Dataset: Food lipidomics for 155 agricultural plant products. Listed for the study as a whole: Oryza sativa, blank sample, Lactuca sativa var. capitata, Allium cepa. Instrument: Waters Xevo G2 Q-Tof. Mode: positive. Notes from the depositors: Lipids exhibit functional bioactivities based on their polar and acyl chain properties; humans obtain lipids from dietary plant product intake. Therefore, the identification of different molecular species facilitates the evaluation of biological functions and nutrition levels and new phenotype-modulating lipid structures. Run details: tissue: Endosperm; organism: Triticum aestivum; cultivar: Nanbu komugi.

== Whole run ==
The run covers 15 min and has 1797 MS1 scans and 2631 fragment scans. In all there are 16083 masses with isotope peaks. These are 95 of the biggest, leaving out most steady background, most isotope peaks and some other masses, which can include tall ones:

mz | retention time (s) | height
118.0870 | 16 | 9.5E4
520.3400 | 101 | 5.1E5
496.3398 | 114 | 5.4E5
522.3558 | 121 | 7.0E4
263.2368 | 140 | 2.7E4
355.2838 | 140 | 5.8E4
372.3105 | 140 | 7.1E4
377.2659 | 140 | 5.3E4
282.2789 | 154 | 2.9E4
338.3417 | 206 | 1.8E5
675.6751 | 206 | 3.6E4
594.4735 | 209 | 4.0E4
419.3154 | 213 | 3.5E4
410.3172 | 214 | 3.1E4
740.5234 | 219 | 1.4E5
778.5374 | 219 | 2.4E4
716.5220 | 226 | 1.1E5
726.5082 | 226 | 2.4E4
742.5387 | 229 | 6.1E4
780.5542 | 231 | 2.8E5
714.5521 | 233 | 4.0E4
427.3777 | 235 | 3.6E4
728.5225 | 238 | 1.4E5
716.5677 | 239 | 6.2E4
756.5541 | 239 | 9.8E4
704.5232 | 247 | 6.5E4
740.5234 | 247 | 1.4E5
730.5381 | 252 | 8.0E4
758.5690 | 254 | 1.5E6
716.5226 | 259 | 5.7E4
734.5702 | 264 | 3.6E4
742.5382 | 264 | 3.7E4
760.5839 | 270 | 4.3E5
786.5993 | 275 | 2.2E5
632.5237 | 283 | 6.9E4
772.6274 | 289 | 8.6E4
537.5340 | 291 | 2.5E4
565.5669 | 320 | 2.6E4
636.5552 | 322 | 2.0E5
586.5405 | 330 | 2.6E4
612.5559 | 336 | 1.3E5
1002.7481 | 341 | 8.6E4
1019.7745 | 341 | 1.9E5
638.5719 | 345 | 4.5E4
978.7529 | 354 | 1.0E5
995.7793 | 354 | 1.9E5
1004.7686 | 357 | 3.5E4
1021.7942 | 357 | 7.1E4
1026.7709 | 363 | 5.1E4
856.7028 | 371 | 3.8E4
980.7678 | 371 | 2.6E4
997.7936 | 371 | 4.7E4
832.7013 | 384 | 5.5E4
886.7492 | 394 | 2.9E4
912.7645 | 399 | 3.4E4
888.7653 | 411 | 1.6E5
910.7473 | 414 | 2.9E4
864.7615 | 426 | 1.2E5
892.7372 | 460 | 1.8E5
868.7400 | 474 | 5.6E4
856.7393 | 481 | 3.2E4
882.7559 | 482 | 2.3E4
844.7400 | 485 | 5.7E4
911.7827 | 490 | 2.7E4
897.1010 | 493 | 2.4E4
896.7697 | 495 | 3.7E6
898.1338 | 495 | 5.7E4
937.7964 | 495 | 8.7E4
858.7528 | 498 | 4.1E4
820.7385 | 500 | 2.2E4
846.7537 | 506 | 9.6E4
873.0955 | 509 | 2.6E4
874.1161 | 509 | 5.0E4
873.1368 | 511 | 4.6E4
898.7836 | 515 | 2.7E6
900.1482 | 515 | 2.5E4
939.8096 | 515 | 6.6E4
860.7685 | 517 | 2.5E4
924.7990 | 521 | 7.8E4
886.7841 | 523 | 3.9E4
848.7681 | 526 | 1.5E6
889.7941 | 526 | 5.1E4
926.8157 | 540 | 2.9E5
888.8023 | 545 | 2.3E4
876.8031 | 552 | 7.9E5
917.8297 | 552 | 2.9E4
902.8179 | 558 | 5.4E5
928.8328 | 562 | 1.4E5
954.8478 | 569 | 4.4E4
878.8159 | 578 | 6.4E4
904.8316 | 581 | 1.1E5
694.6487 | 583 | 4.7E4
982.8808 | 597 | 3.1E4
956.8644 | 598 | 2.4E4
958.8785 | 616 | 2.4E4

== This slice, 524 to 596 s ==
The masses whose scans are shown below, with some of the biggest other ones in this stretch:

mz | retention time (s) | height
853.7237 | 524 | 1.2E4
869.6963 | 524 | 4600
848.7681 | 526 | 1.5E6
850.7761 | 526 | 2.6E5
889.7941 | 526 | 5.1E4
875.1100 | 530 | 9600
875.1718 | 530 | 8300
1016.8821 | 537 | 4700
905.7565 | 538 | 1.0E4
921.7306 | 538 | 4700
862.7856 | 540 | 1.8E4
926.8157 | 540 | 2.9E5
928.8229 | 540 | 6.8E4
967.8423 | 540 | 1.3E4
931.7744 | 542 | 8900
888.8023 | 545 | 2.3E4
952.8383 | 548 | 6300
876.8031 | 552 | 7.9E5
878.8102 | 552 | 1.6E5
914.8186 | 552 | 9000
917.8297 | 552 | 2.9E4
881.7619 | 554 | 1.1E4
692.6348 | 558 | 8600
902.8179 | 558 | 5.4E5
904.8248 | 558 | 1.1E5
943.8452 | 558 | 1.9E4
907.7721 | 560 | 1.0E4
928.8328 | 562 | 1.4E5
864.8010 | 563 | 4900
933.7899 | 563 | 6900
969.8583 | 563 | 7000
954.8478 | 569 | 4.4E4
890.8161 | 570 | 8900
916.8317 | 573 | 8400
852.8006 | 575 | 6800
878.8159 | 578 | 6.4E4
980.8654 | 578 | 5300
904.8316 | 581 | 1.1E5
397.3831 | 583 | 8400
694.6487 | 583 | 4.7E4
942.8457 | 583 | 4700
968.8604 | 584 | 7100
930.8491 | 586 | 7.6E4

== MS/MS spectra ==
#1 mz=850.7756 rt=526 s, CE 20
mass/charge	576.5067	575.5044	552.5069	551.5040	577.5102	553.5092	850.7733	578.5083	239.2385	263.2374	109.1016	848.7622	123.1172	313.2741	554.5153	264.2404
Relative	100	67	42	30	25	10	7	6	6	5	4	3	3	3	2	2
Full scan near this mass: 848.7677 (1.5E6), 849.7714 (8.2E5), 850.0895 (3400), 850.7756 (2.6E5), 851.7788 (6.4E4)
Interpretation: Ion formula probably C53H102NO6+.

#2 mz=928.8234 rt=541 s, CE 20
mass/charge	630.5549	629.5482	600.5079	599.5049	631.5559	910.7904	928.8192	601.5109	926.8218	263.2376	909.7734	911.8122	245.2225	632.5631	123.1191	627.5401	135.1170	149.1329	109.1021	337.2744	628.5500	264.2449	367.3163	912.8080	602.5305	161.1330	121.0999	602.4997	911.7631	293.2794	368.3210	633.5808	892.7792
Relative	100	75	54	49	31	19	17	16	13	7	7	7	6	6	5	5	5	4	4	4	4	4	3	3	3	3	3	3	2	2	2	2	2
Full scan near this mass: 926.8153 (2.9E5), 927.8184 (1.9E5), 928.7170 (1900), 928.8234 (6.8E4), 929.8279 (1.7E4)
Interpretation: Ion formula probably C59H108NO6+.

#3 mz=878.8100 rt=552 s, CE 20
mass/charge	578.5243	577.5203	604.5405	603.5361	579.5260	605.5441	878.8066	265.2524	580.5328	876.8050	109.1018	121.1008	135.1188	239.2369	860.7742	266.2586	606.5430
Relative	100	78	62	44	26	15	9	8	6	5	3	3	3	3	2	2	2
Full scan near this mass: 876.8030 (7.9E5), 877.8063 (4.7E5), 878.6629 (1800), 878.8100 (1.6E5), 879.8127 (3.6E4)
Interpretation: Ion formula probably C55H106NO6+.

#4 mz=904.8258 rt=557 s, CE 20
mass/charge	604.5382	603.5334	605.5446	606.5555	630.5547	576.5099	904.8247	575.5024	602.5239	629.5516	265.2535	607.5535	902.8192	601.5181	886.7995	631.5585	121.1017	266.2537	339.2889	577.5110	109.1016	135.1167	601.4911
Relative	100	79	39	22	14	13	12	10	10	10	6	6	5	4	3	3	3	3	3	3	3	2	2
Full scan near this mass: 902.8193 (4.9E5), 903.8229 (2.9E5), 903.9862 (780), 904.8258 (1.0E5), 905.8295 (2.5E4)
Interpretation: Ion formula probably C57H108NO6+.

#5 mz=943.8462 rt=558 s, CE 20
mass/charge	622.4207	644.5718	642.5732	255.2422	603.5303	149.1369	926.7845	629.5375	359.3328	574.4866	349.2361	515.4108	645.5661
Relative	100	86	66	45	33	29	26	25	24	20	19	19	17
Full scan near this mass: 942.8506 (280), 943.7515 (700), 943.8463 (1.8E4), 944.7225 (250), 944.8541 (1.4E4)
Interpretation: Ion formula C59H111N2O6+; adduct and structure open. Another ion of the same compound would help confirm this. (p = 0.92).
Assigned peaks:
- m/z 255.2422 C15H31N2O+
- m/z 359.3328 C25H43O+
- m/z 515.4108 C33H55O4+
- m/z 574.4866 C36H64NO4+

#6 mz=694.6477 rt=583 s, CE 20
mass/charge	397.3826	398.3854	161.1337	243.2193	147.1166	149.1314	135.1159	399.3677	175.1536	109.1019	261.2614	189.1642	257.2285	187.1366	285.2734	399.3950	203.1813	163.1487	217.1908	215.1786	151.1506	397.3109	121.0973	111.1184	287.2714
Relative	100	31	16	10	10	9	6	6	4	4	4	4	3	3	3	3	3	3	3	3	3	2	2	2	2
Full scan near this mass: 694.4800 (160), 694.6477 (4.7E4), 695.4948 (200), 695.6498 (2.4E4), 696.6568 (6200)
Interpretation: Tentatively SE 29:1/18:2, CCCCCC=CCC=CCCCCCCCC(=O)OC1CCC2(C)C(=CCC3C2CCC2(C)C(C(C)CCC(CC)C(C)C)CCC32)C1 or a related isomer (C47H80O2, [M+NH4]+). (p = 0.50).
Assigned peaks:
- m/z 135.1159 C10H15+
- m/z 147.1166 C11H15+
- m/z 149.1314 C11H17+
- m/z 161.1337 C12H17+
- m/z 397.3826 C29H49+

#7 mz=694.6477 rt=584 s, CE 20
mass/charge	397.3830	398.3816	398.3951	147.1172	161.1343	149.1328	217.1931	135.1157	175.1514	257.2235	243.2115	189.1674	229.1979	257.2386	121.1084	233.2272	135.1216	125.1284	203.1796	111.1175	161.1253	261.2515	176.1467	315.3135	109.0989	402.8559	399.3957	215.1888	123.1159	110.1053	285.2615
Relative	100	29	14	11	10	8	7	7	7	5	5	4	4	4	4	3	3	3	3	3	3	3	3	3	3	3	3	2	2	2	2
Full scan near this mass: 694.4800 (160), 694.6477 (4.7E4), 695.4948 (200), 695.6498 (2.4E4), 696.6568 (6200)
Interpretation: Tentatively SE 29:1/18:2, CCCCCC=CCC=CCCCCCCCC(=O)OC1CCC2(C)C(=CCC3C2CCC2(C)C(C(C)CCC(CC)C(C)C)CCC32)C1 or a related isomer (C47H80O2, [M+NH4]+). (p = 0.51). Likely class: Steroids and steroid derivatives. A better scan would help confirm this.
Assigned peaks:
- m/z 135.1157 C10H15+
- m/z 147.1172 C11H15+
- m/z 149.1328 C11H17+
- m/z 243.2115 C18H27+
- m/z 397.3830 C29H49+

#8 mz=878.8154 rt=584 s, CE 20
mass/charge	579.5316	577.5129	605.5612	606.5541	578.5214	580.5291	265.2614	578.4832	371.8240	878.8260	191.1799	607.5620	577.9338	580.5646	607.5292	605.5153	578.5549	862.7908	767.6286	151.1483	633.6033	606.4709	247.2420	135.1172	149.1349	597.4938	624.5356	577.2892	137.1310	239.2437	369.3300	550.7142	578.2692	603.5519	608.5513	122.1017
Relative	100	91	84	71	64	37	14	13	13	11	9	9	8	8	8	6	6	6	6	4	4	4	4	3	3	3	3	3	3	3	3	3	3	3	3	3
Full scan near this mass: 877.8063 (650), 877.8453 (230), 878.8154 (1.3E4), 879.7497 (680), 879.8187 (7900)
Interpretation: Ion formula C55H108NO6+; adduct and structure open.

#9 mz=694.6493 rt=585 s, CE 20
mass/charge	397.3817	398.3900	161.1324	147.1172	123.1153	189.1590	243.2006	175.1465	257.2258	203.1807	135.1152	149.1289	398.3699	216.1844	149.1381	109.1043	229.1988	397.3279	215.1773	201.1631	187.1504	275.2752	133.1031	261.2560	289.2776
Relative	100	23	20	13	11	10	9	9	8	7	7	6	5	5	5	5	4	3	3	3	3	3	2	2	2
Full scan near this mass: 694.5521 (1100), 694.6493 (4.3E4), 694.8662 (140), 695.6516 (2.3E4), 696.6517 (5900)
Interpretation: Tentatively SE 29:1/18:2, CCCCCC=CCC=CCCCCCCCC(=O)OC1CCC2(C)C(=CCC3C2CCC2(C)C(C(C)CCC(CC)C(C)C)CCC32)C1 or a related isomer (C47H80O2, [M+NH4]+). A better scan would help confirm this. (p = 0.51).
Assigned peaks:
- m/z 147.1172 C11H15+
- m/z 161.1324 C12H17+
- m/z 203.1807 C15H23+
- m/z 257.2258 C19H29+
- m/z 397.3817 C29H49+

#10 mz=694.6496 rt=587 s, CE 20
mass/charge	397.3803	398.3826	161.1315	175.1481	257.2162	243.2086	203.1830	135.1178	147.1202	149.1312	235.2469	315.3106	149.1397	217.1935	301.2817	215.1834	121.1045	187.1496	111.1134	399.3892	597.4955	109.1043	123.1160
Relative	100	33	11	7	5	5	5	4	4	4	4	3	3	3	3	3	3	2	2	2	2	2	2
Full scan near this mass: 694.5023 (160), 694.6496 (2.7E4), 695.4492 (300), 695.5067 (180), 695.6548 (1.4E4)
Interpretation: Tentatively SE 29:1/18:2, CCCCCC=CCC=CCCCCCCCC(=O)OC1CCC2(C)C(=CCC3C2CCC2(C)C(C(C)CCC(CC)C(C)C)CCC32)C1 or a related isomer (C47H80O2, [M+NH4]+). (p = 0.53).
Assigned peaks:
- m/z 135.1178 C10H15+
- m/z 161.1315 C12H17+
- m/z 175.1481 C13H19+
- m/z 397.3803 C29H49+

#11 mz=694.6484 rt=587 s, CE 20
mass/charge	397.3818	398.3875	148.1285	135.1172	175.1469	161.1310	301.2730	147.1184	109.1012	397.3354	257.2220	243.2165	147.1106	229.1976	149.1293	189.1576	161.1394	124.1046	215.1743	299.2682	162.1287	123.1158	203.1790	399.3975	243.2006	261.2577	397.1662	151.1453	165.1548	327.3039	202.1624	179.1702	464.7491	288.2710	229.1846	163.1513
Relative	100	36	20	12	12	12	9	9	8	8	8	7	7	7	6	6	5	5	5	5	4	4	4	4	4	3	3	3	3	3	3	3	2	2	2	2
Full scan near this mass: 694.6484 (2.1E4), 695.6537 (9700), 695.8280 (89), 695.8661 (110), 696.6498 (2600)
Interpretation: Likely formula C47H80O2 ([M+NH4]+, ion C47H84NO2+). (p = 0.99).
Assigned peaks:
- m/z 109.1012 C8H13+
- m/z 135.1172 C10H15+
- m/z 175.1469 C13H19+
- m/z 397.3818 C29H49+
Possible structures for C47H80O2 [M+NH4]+ (probability):
- SE 29:1/18:2, CCCCCC=CCC=CCCCCCCCC(=O)OC1CCC2(C)C(=CCC3C2CCC2(C)C(C(C)CCC(CC)C(C)C)CCC32)C1: 0.27
- CC=C(CCC(C)C1CCC2C3CC=C4CC(OC(=O)CCCCCCCC=CCCCCCCCC)CCC4(C)C3CCC12C)C(C)C: 0.09
- CCCCCCC=CC=CCCCCCCCC(=O)OC1CCC2(C)C(=CCC3C2CCC2(C)C(C(C)CCC(CC)C(C)C)CCC32)C1: 0.08
- CCCCCCCCCC=CCCCCCCCC(=O)OC1CCC2(C)C(=CCC3C2CCC2(C)C(C(C)C=CC(C)C(C)C)CCC32)C1: 0.06
- something else: 0.50

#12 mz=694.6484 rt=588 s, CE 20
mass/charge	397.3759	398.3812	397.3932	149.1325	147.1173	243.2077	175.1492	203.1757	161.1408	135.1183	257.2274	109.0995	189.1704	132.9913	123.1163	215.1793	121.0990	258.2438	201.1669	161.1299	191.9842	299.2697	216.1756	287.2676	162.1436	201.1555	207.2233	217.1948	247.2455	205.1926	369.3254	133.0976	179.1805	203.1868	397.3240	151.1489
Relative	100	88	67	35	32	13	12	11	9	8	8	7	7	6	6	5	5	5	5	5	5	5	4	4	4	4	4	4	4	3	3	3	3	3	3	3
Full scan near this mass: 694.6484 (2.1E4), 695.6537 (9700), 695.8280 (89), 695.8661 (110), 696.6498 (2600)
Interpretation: Ion formula C47H84NO2+; adduct and structure open. (p = 0.98). Likely class: Steroids and steroid derivatives. A better scan would help confirm this.
Assigned peaks:
- m/z 123.1163 C9H15+
- m/z 147.1173 C11H15+
- m/z 149.1325 C11H17+
- m/z 175.1492 C13H19+
- m/z 215.1793 C16H23+
- m/z 216.1756 C15H22N+
- m/z 257.2274 C19H29+
- m/z 258.2438 C15H32NO2+
- m/z 398.3812 C28H48N+

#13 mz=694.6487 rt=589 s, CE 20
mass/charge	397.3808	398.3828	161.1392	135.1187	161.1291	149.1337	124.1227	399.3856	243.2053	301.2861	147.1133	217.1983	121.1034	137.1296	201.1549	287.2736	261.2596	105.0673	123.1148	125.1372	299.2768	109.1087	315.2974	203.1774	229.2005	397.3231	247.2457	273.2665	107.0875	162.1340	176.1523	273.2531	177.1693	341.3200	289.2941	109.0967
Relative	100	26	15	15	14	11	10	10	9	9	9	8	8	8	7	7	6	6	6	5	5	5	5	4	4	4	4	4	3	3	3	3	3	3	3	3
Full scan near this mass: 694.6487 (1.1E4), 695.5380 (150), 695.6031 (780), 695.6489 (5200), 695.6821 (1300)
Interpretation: Likely formula C47H80O2 ([M+NH4]+, ion C47H84NO2+). (p = 0.99).
Assigned peaks:
- m/z 149.1337 C11H17+
- m/z 261.2596 C19H33+
- m/z 287.2736 C21H35+
- m/z 397.3808 C29H49+
Possible structures for C47H80O2 [M+NH4]+ (probability):
- SE 29:1/18:2, CCCCCC=CCC=CCCCCCCCC(=O)OC1CCC2(C)C(=CCC3C2CCC2(C)C(C(C)CCC(CC)C(C)C)CCC32)C1: 0.20
- CCCCCCC=CC=CCCCCCCCC(=O)OC1CCC2(C)C(=CCC3C2CCC2(C)C(C(C)CCC(CC)C(C)C)CCC32)C1: 0.12
- CC=C(CCC(C)C1CCC2C3CC=C4CC(OC(=O)CCCCCCCC=CCCCCCCCC)CCC4(C)C3CCC12C)C(C)C: 0.09
- CCCCCC1CC1CC1CC1CCCCCCCC(=O)OC1CCC2(C)C(=CCC3C2CCC2(C)C(C(C)CCCC(C)C)CCC32)C1: 0.07
- something else: 0.52

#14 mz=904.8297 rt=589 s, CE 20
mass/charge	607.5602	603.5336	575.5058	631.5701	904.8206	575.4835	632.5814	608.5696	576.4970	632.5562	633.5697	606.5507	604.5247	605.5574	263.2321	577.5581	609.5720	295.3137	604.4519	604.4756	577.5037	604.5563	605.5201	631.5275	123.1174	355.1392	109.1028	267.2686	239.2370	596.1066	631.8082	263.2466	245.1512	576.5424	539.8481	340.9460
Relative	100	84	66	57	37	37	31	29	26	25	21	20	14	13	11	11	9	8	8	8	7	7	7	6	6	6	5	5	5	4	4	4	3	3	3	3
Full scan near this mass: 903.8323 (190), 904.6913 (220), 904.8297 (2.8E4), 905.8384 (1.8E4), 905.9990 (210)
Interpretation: Ion formula C57H110NO6+; adduct and structure open. (p = 1.00).
Assigned peaks:
- m/z 123.1174 C9H15+
- m/z 239.2370 C16H31O+
- m/z 267.2686 C18H35O+
- m/z 575.5058 C37H67O4+
- m/z 576.4970 C36H66NO4+
- m/z 577.5581 C38H73O3+
- m/z 603.5336 C39H71O4+
- m/z 604.5563 C35H74NO6+
- m/z 606.5507 C38H72NO4+
- m/z 631.5701 C41H75O4+
- m/z 632.5562 C40H74NO4+
- m/z 632.5814 C37H78NO6+

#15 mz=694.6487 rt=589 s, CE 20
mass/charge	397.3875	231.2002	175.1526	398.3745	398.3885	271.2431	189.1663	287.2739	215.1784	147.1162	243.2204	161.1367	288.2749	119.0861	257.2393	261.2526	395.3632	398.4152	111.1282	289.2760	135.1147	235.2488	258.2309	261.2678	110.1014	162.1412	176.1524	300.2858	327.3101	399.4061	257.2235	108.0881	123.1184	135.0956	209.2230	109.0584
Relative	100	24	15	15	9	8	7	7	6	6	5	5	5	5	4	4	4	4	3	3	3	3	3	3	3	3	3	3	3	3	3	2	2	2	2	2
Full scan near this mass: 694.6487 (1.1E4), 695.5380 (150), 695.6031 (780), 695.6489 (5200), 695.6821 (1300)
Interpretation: Ion formula C47H84NO2+; adduct and structure open. A better scan would help confirm this. Much of the strong signal is not assigned to this ion.

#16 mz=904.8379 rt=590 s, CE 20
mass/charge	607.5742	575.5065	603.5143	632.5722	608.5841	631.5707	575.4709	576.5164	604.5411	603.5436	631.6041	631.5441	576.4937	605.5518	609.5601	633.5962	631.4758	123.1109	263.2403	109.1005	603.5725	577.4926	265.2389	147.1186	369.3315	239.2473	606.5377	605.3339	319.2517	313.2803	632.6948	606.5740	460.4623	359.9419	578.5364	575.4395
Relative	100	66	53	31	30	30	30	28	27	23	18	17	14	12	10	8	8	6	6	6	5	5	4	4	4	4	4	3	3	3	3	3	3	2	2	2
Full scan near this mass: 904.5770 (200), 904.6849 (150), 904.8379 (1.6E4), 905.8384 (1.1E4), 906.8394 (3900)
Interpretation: Ion formula C57H110NO6+; adduct and structure open. A better scan would help confirm this.

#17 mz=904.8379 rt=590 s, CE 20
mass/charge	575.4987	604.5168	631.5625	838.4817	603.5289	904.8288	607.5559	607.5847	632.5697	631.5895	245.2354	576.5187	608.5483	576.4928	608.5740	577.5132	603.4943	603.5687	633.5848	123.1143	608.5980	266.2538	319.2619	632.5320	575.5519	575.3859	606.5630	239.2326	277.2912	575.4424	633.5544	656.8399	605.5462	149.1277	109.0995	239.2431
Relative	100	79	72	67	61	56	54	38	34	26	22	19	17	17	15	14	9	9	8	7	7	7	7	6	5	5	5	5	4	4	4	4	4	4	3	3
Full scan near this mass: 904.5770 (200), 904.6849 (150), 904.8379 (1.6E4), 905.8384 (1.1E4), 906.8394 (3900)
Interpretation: Ion formula probably C57H110NO6+. (p = 0.58). Likely class: Glycerolipids.
Assigned peaks:
- m/z 277.2912 C20H37+
- m/z 319.2619 C21H35O2+
- m/z 575.4987 C37H67O4+
- m/z 576.5187 C33H70NO6+
- m/z 603.5687 C40H75O3+
- m/z 608.5980 C39H78NO3+
- m/z 631.5625 C41H75O4+
- m/z 631.5895 C38H79O6+
- m/z 633.5848 C41H77O4+
- m/z 904.8288 C57H110NO6+ precursor

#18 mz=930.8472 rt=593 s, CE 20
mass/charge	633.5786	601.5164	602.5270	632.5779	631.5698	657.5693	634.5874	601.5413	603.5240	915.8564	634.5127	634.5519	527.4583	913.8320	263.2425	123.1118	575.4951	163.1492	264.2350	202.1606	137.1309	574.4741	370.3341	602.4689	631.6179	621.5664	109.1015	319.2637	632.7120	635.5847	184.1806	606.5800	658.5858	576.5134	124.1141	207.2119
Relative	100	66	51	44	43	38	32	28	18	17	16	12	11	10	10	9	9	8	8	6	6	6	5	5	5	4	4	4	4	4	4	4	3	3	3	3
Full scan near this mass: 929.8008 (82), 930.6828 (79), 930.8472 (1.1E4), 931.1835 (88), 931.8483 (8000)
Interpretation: Ion formula C59H112NO6+; adduct and structure open. (p = 0.97). Likely class: Glycerolipids.
Assigned peaks:
- m/z 109.1015 C8H13+
- m/z 163.1492 C12H19+
- m/z 202.1606 C14H20N+
- m/z 370.3341 C22H44NO3+
- m/z 601.5164 C39H69O4+
- m/z 601.5413 C36H73O6+
- m/z 631.5698 C41H75O4+
- m/z 632.5779 C37H78NO6+
- m/z 633.5786 C41H77O4+

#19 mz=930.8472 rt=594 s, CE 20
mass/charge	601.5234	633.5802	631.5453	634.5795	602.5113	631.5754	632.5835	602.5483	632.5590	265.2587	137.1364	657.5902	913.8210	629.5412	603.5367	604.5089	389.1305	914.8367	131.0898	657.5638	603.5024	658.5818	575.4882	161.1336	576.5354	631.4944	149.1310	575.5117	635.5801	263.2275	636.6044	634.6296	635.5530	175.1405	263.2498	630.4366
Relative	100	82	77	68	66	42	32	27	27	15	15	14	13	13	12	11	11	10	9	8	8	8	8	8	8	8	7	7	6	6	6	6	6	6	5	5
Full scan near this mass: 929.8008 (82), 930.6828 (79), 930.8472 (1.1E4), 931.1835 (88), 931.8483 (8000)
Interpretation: Ion formula C59H112NO6+; adduct and structure open. (p = 0.96). Likely class: Glycerolipids.
Assigned peaks:
- m/z 161.1336 C12H17+
- m/z 576.5354 C37H70NO3+
- m/z 601.5234 C39H69O4+
- m/z 602.5113 C38H68NO4+
- m/z 602.5483 C39H72NO3+
- m/z 603.5024 C38H67O5+
- m/z 603.5367 C39H71O4+
- m/z 632.5590 C40H74NO4+
- m/z 632.5835 C37H78NO6+
- m/z 633.5802 C41H77O4+
- m/z 634.5795 C40H76NO4+
- m/z 658.5818 C42H76NO4+
- m/z 913.8210 C59H109O6+ (NH3 lost)

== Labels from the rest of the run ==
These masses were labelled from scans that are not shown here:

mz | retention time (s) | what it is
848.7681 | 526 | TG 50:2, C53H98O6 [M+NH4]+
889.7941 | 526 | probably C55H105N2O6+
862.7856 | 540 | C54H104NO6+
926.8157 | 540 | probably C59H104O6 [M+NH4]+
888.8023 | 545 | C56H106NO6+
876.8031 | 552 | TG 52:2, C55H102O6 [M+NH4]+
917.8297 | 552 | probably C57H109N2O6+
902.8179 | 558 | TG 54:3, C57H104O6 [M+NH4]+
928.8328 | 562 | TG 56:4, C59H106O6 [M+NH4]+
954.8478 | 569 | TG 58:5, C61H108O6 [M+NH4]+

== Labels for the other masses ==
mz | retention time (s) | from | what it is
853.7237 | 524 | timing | probably [M+Na]+ of the molecule that gives 848.7681 (TG 50:2)
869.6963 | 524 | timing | probably [M+K]+ of the molecule that gives 848.7681 (TG 50:2)
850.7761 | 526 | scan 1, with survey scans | probably an isotope peak of 848.7681
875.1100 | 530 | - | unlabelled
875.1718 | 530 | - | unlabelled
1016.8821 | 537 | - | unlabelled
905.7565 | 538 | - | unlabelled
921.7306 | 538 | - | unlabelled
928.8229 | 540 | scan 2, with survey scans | probably an isotope peak of 926.8157
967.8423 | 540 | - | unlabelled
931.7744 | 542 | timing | probably [M+Na]+ of the molecule that gives 926.8157 (C59H104O6)
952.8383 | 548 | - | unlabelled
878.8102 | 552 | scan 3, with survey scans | probably an isotope peak of 876.8031
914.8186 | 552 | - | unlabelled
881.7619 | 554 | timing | probably [M+Na]+ of the molecule that gives 876.8031 (TG 52:2)
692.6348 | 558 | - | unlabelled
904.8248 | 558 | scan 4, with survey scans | probably an isotope peak of 902.8179
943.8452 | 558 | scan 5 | probably C59H111N2O6+
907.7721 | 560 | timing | probably [M+Na]+ of the molecule that gives 902.8179 (TG 54:3)
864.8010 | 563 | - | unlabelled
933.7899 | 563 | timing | probably [M+Na]+ of the molecule that gives 928.8328 (TG 56:4)
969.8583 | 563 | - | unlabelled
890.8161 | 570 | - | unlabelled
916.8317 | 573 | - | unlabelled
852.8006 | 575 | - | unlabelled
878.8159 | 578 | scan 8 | probably C55H108NO6+
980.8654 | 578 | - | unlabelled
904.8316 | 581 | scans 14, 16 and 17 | C57H110NO6+
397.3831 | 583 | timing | probably an in-source fragment of the molecule that gives 694.6487 (tentatively SE 29:1/18:2 or an isomer)
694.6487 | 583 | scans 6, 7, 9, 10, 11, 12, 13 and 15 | tentatively SE 29:1/18:2 or an isomer, C47H80O2 [M+NH4]+
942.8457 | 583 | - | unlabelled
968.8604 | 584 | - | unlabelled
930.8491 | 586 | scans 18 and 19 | C59H112NO6+

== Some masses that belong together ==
- At 526 s, 3 masses probably come from one molecule, TG 50:2 (C53H98O6): 848.7681 [M+NH4]+, 853.7237 [M+Na]+ and 869.6963 [M+K]+.
- At 540 s, 2 masses probably come from one molecule, C59H104O6: 926.8157 [M+NH4]+ and 931.7744 [M+Na]+.
- At 552 s, 2 masses probably come from one molecule, TG 52:2 (C55H102O6): 876.8031 [M+NH4]+ and 881.7619 [M+Na]+.
- At 558 s, 2 masses probably come from one molecule, TG 54:3 (C57H104O6): 902.8179 [M+NH4]+ and 907.7721 [M+Na]+.
- At 562 s, 2 masses probably come from one molecule, TG 56:4 (C59H106O6): 928.8328 [M+NH4]+ and 933.7899 [M+Na]+.
- At 583 s, 2 masses probably come from one molecule, tentatively SE 29:1/18:2 or an isomer (C47H80O2): 694.6487 [M+NH4]+ and 397.3831 fragment.